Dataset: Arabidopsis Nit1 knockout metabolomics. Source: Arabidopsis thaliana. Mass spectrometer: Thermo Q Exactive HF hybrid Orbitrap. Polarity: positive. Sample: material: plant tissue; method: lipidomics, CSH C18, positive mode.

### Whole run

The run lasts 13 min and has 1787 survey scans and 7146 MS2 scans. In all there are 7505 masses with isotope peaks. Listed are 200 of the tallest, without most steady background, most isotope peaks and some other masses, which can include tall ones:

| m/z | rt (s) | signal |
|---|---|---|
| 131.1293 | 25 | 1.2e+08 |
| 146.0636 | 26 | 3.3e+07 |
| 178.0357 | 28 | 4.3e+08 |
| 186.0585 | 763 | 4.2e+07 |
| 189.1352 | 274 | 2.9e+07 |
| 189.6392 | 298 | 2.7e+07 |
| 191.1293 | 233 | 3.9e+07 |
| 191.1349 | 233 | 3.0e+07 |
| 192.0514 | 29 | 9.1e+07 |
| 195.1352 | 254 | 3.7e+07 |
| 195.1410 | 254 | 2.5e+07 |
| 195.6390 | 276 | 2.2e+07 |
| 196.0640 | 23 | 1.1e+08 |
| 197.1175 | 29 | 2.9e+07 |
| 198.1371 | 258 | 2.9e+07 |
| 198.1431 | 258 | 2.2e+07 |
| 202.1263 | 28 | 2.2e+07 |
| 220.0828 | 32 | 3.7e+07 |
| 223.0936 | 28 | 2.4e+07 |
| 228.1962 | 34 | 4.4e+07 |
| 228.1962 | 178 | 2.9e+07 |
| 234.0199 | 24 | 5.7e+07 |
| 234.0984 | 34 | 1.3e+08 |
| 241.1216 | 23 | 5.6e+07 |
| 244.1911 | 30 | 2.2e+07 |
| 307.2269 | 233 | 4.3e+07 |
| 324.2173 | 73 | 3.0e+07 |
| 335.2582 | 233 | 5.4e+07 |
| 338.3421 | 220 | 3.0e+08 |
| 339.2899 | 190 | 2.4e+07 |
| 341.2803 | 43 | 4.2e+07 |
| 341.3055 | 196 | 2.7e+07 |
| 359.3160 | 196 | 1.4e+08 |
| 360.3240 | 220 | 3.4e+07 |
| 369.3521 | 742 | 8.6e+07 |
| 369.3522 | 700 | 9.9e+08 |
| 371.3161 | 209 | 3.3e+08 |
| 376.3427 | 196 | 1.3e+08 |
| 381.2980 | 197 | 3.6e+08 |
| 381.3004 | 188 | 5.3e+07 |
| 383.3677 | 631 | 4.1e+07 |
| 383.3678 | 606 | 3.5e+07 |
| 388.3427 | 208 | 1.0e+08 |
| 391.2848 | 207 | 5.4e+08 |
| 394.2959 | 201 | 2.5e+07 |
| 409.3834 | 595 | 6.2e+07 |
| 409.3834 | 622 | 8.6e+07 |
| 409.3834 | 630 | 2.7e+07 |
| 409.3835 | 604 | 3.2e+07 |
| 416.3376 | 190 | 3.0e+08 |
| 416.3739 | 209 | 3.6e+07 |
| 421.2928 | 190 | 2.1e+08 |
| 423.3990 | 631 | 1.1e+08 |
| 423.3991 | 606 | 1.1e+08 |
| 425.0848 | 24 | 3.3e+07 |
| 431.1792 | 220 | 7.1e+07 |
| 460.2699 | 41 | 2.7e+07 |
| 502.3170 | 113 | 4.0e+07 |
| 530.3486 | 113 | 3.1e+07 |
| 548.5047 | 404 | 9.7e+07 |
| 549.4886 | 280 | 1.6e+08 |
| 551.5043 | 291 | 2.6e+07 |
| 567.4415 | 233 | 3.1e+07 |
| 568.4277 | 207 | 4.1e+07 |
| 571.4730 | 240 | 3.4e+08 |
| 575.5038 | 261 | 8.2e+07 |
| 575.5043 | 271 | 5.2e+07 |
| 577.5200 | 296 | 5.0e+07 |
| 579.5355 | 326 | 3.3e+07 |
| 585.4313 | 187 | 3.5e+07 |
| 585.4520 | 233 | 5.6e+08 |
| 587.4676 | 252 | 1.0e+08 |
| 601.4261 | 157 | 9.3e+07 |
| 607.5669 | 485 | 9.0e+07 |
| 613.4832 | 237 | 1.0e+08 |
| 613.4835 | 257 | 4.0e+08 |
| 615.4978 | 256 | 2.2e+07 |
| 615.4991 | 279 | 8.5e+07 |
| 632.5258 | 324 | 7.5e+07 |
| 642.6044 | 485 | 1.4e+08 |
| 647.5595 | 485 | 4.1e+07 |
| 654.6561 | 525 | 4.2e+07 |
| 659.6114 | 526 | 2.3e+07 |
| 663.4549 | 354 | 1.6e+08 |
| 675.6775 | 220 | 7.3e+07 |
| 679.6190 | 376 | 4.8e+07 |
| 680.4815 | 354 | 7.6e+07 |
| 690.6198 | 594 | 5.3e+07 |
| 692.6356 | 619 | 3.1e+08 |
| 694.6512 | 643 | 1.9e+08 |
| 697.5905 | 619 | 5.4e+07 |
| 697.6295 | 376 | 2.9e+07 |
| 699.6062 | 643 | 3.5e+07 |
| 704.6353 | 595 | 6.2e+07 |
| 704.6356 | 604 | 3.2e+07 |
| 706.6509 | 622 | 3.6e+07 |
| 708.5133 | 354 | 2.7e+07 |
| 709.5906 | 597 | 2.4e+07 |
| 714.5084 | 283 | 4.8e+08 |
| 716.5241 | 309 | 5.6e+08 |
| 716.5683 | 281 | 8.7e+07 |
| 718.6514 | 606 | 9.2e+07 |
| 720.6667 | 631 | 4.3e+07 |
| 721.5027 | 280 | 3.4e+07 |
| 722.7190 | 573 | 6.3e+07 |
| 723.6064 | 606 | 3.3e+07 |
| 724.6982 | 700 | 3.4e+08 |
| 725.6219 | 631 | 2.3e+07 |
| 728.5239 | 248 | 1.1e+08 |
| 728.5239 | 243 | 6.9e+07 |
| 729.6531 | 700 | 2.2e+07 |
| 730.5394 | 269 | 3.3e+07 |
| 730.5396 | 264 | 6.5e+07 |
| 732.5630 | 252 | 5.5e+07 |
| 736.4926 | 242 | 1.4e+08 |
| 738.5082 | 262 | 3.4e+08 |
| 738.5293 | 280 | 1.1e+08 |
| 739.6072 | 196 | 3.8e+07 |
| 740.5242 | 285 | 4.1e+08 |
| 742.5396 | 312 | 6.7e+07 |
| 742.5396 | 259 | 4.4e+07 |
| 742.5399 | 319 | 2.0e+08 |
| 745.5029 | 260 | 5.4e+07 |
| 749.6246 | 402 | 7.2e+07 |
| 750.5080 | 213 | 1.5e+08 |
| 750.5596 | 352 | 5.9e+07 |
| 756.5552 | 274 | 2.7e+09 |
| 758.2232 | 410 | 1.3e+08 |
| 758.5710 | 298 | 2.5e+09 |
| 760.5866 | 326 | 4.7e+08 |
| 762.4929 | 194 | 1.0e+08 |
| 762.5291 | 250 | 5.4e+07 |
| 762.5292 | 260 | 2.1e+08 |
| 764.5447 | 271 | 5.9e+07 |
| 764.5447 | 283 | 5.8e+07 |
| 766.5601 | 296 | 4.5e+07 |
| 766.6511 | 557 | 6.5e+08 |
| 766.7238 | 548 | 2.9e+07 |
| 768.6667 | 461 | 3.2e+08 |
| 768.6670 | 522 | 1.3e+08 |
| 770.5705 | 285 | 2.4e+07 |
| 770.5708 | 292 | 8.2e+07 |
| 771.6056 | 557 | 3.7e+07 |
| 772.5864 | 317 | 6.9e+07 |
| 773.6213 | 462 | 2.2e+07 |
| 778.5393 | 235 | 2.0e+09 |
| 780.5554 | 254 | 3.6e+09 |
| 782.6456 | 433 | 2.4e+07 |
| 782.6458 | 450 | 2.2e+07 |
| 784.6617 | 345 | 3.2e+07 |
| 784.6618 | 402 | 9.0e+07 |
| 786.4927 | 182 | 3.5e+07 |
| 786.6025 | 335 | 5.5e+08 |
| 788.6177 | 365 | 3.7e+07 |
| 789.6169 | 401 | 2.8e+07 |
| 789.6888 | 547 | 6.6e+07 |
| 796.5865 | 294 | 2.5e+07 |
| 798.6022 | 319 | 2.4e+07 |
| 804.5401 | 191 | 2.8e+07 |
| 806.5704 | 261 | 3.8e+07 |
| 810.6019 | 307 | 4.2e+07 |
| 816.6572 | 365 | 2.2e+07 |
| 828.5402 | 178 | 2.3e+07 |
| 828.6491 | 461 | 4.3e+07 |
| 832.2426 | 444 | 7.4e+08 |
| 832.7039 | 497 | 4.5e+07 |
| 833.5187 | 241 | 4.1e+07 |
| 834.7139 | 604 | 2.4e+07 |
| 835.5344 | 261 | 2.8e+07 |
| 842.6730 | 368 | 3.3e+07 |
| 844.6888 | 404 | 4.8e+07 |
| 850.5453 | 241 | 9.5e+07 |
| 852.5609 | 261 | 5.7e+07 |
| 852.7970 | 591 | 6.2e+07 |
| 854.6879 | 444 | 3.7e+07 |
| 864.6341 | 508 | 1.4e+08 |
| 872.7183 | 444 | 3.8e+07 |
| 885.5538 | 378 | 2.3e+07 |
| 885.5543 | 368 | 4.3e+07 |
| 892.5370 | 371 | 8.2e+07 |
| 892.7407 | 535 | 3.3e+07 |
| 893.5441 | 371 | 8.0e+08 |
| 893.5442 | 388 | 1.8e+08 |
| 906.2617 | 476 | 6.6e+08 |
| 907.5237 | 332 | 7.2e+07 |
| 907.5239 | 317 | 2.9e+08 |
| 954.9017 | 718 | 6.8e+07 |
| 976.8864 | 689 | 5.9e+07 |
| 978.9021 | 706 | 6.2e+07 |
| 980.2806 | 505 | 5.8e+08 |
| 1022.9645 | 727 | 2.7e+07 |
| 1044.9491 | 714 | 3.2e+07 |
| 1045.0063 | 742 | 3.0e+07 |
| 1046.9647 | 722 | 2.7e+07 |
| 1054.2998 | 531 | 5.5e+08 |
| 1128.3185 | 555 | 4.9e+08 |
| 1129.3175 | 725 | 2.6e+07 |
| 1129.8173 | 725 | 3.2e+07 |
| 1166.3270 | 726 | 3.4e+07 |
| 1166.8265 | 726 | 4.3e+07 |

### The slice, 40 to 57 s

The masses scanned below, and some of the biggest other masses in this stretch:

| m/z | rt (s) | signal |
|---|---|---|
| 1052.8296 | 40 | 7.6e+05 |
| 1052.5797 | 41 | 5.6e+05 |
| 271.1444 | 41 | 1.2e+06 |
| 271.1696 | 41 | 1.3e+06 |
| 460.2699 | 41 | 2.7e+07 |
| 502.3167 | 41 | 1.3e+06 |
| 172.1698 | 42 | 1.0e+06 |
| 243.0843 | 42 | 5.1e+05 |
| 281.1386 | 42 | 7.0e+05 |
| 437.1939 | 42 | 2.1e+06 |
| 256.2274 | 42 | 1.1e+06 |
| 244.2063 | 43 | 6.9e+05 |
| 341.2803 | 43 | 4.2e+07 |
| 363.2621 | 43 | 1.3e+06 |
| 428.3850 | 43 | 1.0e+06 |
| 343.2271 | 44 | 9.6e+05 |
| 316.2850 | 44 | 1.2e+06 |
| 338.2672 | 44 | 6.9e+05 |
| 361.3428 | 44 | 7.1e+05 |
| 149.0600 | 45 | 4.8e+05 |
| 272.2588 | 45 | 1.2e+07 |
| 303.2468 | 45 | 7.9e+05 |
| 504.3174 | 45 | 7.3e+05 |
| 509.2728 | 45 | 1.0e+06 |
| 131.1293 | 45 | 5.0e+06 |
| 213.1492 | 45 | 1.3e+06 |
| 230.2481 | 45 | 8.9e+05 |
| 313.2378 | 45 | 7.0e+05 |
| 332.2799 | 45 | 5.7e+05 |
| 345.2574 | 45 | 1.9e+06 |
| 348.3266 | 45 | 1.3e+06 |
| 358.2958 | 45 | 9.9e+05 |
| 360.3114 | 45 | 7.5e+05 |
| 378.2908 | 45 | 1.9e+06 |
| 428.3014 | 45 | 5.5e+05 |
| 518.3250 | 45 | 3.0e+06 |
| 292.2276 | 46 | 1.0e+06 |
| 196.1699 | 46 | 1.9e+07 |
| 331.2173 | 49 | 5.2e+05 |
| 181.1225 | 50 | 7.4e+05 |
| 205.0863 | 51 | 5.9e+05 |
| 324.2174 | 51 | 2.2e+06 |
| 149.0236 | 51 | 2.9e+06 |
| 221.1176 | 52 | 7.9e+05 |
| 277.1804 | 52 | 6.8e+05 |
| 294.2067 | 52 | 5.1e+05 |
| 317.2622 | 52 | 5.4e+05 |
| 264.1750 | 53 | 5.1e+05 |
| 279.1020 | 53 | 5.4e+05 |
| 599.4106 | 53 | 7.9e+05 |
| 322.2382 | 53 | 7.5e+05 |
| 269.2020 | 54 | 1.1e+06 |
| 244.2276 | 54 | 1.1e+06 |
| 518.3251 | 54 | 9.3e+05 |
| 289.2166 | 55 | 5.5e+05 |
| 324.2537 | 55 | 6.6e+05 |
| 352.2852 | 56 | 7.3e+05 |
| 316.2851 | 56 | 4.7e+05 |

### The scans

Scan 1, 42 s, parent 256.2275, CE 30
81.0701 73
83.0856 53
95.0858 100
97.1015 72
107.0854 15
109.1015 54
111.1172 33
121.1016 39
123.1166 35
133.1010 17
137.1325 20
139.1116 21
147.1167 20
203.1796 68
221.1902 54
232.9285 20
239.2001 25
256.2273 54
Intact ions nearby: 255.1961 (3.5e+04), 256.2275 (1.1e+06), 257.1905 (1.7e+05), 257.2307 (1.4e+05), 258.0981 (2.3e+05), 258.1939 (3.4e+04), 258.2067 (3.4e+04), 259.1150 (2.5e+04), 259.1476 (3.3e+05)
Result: The ion is C15H30NO2+. (p = 0.99).
Peak formulas, by exact mass:
- 81.0701 = C6H9+
- 83.0856 = C6H11+
- 95.0858 = C7H11+
- 97.1015 = C7H13+
- 107.0854 = C8H11+
- 109.1015 = C8H13+
- 111.1172 = C8H15+
- 123.1166 = C9H15+
- 133.1010 = C10H13+
- 137.1325 = C10H17+
- 139.1116 = C9H15O+
- 203.1796 = C15H23+
- 221.1902 = C15H25O+
- 239.2001 = C15H27O2+
- 256.2273 = precursor

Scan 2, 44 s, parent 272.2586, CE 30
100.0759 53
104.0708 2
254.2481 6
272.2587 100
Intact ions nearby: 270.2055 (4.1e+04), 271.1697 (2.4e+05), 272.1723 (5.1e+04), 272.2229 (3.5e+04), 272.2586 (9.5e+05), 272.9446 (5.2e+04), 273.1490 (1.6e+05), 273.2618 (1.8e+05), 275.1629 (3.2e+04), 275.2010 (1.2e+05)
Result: Ion C16H34NO2+, likely [M+H]+ of C16H33NO2; structure open. (p = 0.96).
Candidates for C16H33NO2 [M+H]+, with the chance of each:
- 4-dodecyl-4-oxidomorpholin-4-ium, CCCCCCCCCCCC[N+]1([O-])CCOCC1, p=0.23
- something else, p=0.77
Peak formulas, by exact mass:
- 100.0759 = C5H10NO+
- 254.2481 = C16H32NO+
- 272.2587 = precursor

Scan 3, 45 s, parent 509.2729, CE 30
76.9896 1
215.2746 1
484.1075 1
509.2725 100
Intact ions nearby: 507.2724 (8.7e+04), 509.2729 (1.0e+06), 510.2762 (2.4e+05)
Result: Best ion formula, uncertain: C25H42NaO9+. This scan alone may not settle the call.

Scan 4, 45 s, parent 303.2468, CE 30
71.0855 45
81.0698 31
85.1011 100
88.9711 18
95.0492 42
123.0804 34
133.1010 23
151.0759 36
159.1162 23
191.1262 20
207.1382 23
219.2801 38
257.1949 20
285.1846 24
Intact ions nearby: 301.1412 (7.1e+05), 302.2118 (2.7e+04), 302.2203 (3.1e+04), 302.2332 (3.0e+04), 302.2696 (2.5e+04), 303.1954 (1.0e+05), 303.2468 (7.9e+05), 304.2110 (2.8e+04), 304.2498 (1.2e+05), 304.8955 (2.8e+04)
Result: Low-mass fragments fit 95.0492 C6H7O+, 85.1011 C6H13+, 81.0698 C6H9+, 71.0855 C5H11+.

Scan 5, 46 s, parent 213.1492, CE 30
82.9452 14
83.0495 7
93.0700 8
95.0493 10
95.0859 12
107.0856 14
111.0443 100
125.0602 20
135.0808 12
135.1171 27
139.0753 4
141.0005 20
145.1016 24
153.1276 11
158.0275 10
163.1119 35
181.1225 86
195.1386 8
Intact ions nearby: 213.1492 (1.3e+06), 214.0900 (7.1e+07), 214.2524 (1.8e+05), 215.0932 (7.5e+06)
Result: The ion is C12H21O3+. (p = 1.00).
Peak formulas, by exact mass:
- 83.0495 = C5H7O+
- 93.0700 = C7H9+
- 95.0493 = C6H7O+
- 95.0859 = C7H11+
- 107.0856 = C8H11+
- 111.0443 = C6H7O2+
- 125.0602 = C7H9O2+
- 135.0808 = C9H11O+
- 135.1171 = C10H15+
- 145.1016 = C11H13+
- 153.1276 = C10H17O+
- 163.1119 = C11H15O+
- 181.1225 = C11H17O2+
- 195.1386 = C12H19O2+

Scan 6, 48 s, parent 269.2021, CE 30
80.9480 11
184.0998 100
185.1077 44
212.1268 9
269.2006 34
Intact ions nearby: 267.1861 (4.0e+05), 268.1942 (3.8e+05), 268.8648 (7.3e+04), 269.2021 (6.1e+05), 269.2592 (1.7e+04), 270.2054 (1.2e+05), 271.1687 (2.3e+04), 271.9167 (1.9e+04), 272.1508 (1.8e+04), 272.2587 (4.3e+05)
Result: [M+H]+ of C18H24N2: 6PPD, CC(C)CC(C)Nc1ccc(Nc2ccccc2)cc1. (p = 0.96). Class: Organonitrogen compounds.
Candidates for C18H24N2 [M+H]+, with the chance of each:
- 6PPD, CC(C)CC(C)Nc1ccc(Nc2ccccc2)cc1, p=0.96
- something else, p=0.04
Peak formulas, by exact mass:
- 184.0998 = C12H12N2+•
- 185.1077 = C12H13N2+
- 269.2006 = precursor

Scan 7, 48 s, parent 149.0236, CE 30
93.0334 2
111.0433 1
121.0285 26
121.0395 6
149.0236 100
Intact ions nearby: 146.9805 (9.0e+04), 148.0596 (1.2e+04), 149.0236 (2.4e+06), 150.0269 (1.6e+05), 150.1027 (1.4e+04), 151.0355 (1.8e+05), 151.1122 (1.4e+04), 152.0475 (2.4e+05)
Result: The ion is C8H5O3+. (p = 1.00).
Peak formulas, by exact mass:
- 93.0334 = C6H5O+
- 121.0285 = C7H5O2+
- 149.0236 = precursor

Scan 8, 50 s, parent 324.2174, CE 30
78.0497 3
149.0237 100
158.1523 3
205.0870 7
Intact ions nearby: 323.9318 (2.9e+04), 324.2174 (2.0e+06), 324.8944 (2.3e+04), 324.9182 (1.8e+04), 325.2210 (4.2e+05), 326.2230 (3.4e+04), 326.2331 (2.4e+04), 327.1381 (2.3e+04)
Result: The ion is C18H30NO4+. (p = 0.92). Class: Benzene and substituted derivatives.
Candidates for C18H26O4 [M+NH4]+, with the chance of each:
- Dipentyl phthalate, CCCCCOC(=O)c1ccccc1C(=O)OCCCCC, p=0.11
- something else, p=0.89
Peak formulas, by exact mass:
- 149.0237 = C8H5O3+

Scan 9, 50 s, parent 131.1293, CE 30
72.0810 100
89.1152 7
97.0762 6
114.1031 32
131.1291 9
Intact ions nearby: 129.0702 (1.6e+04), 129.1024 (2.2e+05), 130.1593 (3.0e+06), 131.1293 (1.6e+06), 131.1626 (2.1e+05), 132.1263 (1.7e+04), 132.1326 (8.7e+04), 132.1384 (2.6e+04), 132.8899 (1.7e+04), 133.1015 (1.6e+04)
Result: [M+H]+ of C5H14N4: Agmatine, N=C(N)NCCCCN. (p = 0.92). Class: Organonitrogen compounds.
Candidates for C5H14N4 [M+H]+, with the chance of each:
- Agmatine, N=C(N)NCCCCN, p=0.92
- something else, p=0.08
Peak formulas, by exact mass:
- 72.0810 = C4H10N+ (piece *CCCCN)
- 114.1031 = C5H12N3+
- 131.1291 = precursor

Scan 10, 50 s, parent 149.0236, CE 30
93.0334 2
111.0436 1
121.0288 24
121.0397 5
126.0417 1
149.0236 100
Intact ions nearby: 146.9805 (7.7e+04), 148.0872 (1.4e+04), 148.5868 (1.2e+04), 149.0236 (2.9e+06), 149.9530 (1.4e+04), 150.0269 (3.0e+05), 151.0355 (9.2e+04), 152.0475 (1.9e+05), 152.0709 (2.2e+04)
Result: The ion is C8H5O3+. (p = 1.00).
Peak formulas, by exact mass:
- 93.0334 = C6H5O+
- 121.0288 = C7H5O2+
- 149.0236 = precursor

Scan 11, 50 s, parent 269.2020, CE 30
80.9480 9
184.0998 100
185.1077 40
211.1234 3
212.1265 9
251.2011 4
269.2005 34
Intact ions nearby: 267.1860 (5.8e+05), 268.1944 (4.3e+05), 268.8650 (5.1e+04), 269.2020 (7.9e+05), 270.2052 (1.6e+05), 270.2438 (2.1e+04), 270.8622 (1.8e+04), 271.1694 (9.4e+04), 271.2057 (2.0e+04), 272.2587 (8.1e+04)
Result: [M+H]+ of C18H24N2: 6PPD, CC(C)CC(C)Nc1ccc(Nc2ccccc2)cc1. (p = 0.96). Class: Organonitrogen compounds.
Candidates for C18H24N2 [M+H]+, with the chance of each:
- 6PPD, CC(C)CC(C)Nc1ccc(Nc2ccccc2)cc1, p=0.96
- something else, p=0.04
Peak formulas, by exact mass:
- 184.0998 = C12H12N2+•
- 185.1077 = C12H13N2+
- 269.2005 = precursor

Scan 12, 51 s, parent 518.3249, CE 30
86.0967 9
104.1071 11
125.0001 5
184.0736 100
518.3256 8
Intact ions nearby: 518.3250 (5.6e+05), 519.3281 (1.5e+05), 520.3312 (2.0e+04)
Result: Level 3: LPC 18:3 | C26H48NO7P | [M+H]+. The chain is known only by its carbons and double bonds.
Peak formulas, by exact mass:
- 86.0967 = C5H12N+
- 104.1071 = C5H14NO+
- 125.0001 = C2H6O4P+
- 184.0736 = C5H15NO4P+
- 518.3256 = precursor

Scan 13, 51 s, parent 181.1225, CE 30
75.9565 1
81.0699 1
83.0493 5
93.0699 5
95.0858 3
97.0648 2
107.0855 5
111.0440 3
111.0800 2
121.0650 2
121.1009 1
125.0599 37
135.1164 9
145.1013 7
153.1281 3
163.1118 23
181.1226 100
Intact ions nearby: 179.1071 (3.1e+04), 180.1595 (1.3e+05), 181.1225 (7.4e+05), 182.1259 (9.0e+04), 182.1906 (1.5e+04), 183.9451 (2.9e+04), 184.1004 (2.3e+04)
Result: Ion C11H17O2+, likely [M+H]+ of C11H16O2; structure open. (p = 0.93).
Candidates for C11H16O2 [M+H]+, with the chance of each:
- 3-methyl-1-(7-oxabicyclo[2.2.1]heptan-2-yl)but-2-en-1-one, CC(C)=CC(=O)C1CC2CCC1O2, p=0.10
- 2,2-dimethyl-5,6,7,8-tetrahydro-3H-chromen-4-one, CC1(C)CC(=O)C2=C(CCCC2)O1, p=0.06
- CC(C)=CC(=O)CC1CCCC1=O (in silico), p=0.03
- something else, p=0.81
Peak formulas, by exact mass:
- 83.0493 = C5H7O+
- 93.0699 = C7H9+
- 95.0858 = C7H11+
- 97.0648 = C6H9O+
- 107.0855 = C8H11+
- 111.0440 = C6H7O2+
- 111.0800 = C7H11O+
- 121.0650 = C8H9O+
- 125.0599 = C7H9O2+
- 135.1164 = C10H15+
- 145.1013 = C11H13+
- 153.1281 = C10H17O+
- 163.1118 = C11H15O+
- 181.1226 = precursor

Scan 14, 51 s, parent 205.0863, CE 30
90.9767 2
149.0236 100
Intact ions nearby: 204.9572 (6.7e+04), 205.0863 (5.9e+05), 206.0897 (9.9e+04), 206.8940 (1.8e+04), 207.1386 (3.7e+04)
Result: The ion is C12H13O3+. (p = 1.00).
Candidates for C12H14O4 [M+H-H2O]+, with the chance of each:
- Diethyl phthalate, CCOC(=O)c1ccccc1C(=O)OCC, p=0.27
- Monobutyl phthalate, CCCCOC(=O)c1ccccc1C(=O)O, p=0.03
- something else, p=0.70
Peak formulas, by exact mass:
- 149.0236 = C8H5O3+

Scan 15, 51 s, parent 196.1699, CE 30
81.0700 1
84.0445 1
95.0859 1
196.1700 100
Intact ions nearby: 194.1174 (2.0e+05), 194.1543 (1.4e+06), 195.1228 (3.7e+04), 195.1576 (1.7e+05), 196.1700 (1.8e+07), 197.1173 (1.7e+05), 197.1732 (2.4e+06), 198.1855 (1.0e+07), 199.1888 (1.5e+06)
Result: The ion is C12H22NO+. (p = 1.00).
Peak formulas, by exact mass:
- 81.0700 = C6H9+
- 84.0445 = C4H6NO+
- 95.0859 = C7H11+
- 196.1700 = precursor

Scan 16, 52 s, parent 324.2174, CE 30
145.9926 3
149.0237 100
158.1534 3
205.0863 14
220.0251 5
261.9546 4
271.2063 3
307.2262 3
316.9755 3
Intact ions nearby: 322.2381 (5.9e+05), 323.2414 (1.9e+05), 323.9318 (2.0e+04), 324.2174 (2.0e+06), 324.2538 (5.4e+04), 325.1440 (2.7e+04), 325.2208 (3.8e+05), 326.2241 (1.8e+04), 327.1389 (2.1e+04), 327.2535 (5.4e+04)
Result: The ion is C18H30NO4+. (p = 0.98). Class: Benzene and substituted derivatives.
Peak formulas, by exact mass:
- 149.0237 = C8H5O3+

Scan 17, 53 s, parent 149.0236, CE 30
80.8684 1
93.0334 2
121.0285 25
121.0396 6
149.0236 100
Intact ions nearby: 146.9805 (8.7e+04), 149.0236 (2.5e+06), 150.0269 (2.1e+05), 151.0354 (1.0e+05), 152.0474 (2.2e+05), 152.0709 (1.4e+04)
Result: The ion is C8H5O3+. (p = 1.00).
Peak formulas, by exact mass:
- 93.0334 = C6H5O+
- 121.0285 = C7H5O2+
- 149.0236 = precursor

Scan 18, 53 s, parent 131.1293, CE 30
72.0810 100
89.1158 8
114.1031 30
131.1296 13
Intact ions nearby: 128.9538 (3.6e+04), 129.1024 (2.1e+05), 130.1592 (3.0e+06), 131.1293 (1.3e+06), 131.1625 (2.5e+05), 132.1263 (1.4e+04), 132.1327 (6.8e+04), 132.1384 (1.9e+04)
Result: [M+H]+ of C5H14N4: Agmatine, N=C(N)NCCCCN. (p = 0.90). Class: Organonitrogen compounds.
Candidates for C5H14N4 [M+H]+, with the chance of each:
- Agmatine, N=C(N)NCCCCN, p=0.90
- something else, p=0.10
Peak formulas, by exact mass:
- 72.0810 = C4H10N+ (piece *CCCCN)
- 114.1031 = C5H12N3+
- 131.1296 = precursor

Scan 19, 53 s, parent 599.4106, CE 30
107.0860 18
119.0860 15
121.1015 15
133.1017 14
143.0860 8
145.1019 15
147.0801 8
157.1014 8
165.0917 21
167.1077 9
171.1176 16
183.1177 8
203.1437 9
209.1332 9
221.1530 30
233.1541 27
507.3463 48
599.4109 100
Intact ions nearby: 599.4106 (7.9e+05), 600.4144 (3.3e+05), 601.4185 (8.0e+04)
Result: The ion is C40H55O4+. (p = 0.99). Class: Prenol lipids.
Peak formulas, by exact mass:
- 107.0860 = C8H11+
- 119.0860 = C9H11+
- 133.1017 = C10H13+
- 143.0860 = C11H11+
- 145.1019 = C11H13+
- 147.0801 = C10H11O+
- 157.1014 = C12H13+
- 165.0917 = C10H13O2+
- 167.1077 = C10H15O2+
- 171.1176 = C13H15+
- 183.1177 = C14H15+
- 203.1437 = C14H19O+
- 209.1332 = C16H17+
- 221.1530 = C14H21O2+
- 233.1541 = C15H21O2+
- 507.3463 = C33H47O4+
- 599.4109 = precursor

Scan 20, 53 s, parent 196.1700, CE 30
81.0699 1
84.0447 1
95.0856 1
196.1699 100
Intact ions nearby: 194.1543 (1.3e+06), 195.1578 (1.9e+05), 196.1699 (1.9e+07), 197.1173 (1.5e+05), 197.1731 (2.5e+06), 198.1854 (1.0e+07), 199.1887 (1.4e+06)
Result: The ion is C12H22NO+. (p = 1.00).
Peak formulas, by exact mass:
- 81.0699 = C6H9+
- 84.0447 = C4H6NO+
- 95.0856 = C7H11+
- 196.1699 = precursor

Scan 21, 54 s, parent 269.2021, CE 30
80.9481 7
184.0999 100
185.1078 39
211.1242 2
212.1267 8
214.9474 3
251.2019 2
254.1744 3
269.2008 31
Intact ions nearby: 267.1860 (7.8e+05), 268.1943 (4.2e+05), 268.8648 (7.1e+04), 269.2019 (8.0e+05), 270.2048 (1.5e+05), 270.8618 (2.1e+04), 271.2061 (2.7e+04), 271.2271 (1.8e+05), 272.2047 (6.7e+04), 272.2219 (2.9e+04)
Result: [M+H]+ of C18H24N2: 6PPD, CC(C)CC(C)Nc1ccc(Nc2ccccc2)cc1. (p = 0.96). Class: Organonitrogen compounds.
Candidates for C18H24N2 [M+H]+, with the chance of each:
- 6PPD, CC(C)CC(C)Nc1ccc(Nc2ccccc2)cc1, p=0.96
- something else, p=0.04
Peak formulas, by exact mass:
- 184.0999 = C12H12N2+•
- 185.1078 = C12H13N2+
- 269.2008 = precursor

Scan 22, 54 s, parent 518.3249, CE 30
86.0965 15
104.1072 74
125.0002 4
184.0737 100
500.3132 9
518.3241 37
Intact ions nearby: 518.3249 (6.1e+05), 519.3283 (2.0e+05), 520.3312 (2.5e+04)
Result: Fragments are those of a lysophosphatidylcholine. Mass fits LPC 18:3, C26H48NO7P, as [M+H]+.
Peak formulas, by exact mass:
- 86.0965 = C5H12N+
- 104.1072 = C5H14NO+
- 125.0002 = C2H6O4P+
- 184.0737 = C5H15NO4P+
- 500.3132 = C26H47NO6P+
- 518.3241 = precursor

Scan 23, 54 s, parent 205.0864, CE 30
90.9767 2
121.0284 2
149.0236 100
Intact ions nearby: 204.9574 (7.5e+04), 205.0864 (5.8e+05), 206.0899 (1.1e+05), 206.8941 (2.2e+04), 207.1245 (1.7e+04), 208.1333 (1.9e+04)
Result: The ion is C12H13O3+. May be an in-source fragment. (p = 1.00).
Peak formulas, by exact mass:
- 149.0236 = C8H5O3+

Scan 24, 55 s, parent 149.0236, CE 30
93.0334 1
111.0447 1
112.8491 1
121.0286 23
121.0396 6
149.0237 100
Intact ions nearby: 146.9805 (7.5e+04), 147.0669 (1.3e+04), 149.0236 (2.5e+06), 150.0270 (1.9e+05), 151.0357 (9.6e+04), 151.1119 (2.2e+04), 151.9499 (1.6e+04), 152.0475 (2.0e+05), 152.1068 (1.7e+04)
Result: The ion is C8H5O3+. (p = 1.00).
Peak formulas, by exact mass:
- 93.0334 = C6H5O+
- 121.0286 = C7H5O2+
- 149.0237 = precursor

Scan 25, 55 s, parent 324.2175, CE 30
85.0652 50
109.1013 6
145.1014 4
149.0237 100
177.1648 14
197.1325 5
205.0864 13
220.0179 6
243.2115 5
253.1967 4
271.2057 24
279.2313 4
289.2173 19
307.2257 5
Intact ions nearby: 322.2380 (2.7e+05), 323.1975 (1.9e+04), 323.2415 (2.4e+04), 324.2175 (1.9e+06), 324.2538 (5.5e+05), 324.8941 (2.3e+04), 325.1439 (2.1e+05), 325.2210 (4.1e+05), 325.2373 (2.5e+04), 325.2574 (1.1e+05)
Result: The ion is C18H30NO4+. (p = 0.99). Class: Benzene and substituted derivatives.
Peak formulas, by exact mass:
- 85.0652 = C5H9O+
- 109.1013 = C8H13+
- 149.0237 = C8H5O3+
- 177.1648 = C13H21+
- 197.1325 = C15H17+

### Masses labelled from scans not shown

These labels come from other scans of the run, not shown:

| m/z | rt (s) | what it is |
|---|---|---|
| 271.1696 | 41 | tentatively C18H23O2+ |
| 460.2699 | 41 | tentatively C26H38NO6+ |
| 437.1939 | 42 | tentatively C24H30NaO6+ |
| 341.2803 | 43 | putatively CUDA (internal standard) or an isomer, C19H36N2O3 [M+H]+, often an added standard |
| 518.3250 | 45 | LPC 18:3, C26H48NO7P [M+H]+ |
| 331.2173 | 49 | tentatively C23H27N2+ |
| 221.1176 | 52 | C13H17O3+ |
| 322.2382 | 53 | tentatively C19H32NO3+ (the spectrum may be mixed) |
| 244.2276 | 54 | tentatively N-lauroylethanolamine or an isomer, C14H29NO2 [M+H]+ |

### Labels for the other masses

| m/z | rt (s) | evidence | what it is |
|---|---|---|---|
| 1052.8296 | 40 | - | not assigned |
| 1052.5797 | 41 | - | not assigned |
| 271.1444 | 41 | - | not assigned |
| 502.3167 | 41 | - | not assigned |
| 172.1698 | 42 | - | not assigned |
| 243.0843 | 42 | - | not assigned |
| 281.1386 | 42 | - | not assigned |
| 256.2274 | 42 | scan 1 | C15H30NO2+ |
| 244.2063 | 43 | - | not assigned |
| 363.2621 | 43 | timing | probably [M+Na]+ of the molecule that gives 341.2803 (putatively CUDA (internal standard) or an isomer), often an added standard |
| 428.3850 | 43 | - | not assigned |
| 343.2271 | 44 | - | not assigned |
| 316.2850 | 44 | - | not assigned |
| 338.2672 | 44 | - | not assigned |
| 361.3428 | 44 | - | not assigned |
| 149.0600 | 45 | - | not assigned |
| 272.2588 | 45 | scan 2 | probably C16H33NO2 [M+H]+ |
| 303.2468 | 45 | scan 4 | not assigned |
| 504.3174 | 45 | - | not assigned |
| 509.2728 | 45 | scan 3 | tentatively C25H42NaO9+ |
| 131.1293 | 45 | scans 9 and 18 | Agmatine, C5H14N4 [M+H]+ |
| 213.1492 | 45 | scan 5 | C12H21O3+ |
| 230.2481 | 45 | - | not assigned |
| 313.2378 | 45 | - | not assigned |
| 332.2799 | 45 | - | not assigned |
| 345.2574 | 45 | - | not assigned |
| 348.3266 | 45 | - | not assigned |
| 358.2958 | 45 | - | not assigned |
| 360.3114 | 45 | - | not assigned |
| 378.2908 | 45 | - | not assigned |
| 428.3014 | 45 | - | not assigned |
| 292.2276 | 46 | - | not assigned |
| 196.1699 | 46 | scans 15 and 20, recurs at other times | C12H22NO+ (perhaps background, or a peak's tail) |
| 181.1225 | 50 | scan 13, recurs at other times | probably C11H16O2 [M+H]+ (perhaps background, or a peak's tail) |
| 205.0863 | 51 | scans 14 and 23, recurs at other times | C12H13O3+ (perhaps background, or a peak's tail) |
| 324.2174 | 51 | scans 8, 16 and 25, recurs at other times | C18H30NO4+ (perhaps background, or a peak's tail) |
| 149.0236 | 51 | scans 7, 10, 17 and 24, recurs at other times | C8H5O3+ (perhaps background, or a peak's tail) |
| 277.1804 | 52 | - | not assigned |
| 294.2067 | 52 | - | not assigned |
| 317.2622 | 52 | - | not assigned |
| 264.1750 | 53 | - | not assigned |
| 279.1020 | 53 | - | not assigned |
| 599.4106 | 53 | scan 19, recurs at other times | C40H55O4+ (perhaps background, or a peak's tail) |
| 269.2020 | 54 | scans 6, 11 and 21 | 6PPD, C18H24N2 [M+H]+, usually a lab contaminant |
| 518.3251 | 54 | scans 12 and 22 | LPC 18:3, C26H48NO7P [M+H]+ |
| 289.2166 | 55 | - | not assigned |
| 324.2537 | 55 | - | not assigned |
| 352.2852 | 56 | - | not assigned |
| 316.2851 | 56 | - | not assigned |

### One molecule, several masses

- At 43 s, 2 masses probably come from one molecule, putatively CUDA (internal standard) or an isomer (C19H36N2O3), often an added standard: 341.2803 [M+H]+ and 363.2621 [M+Na]+.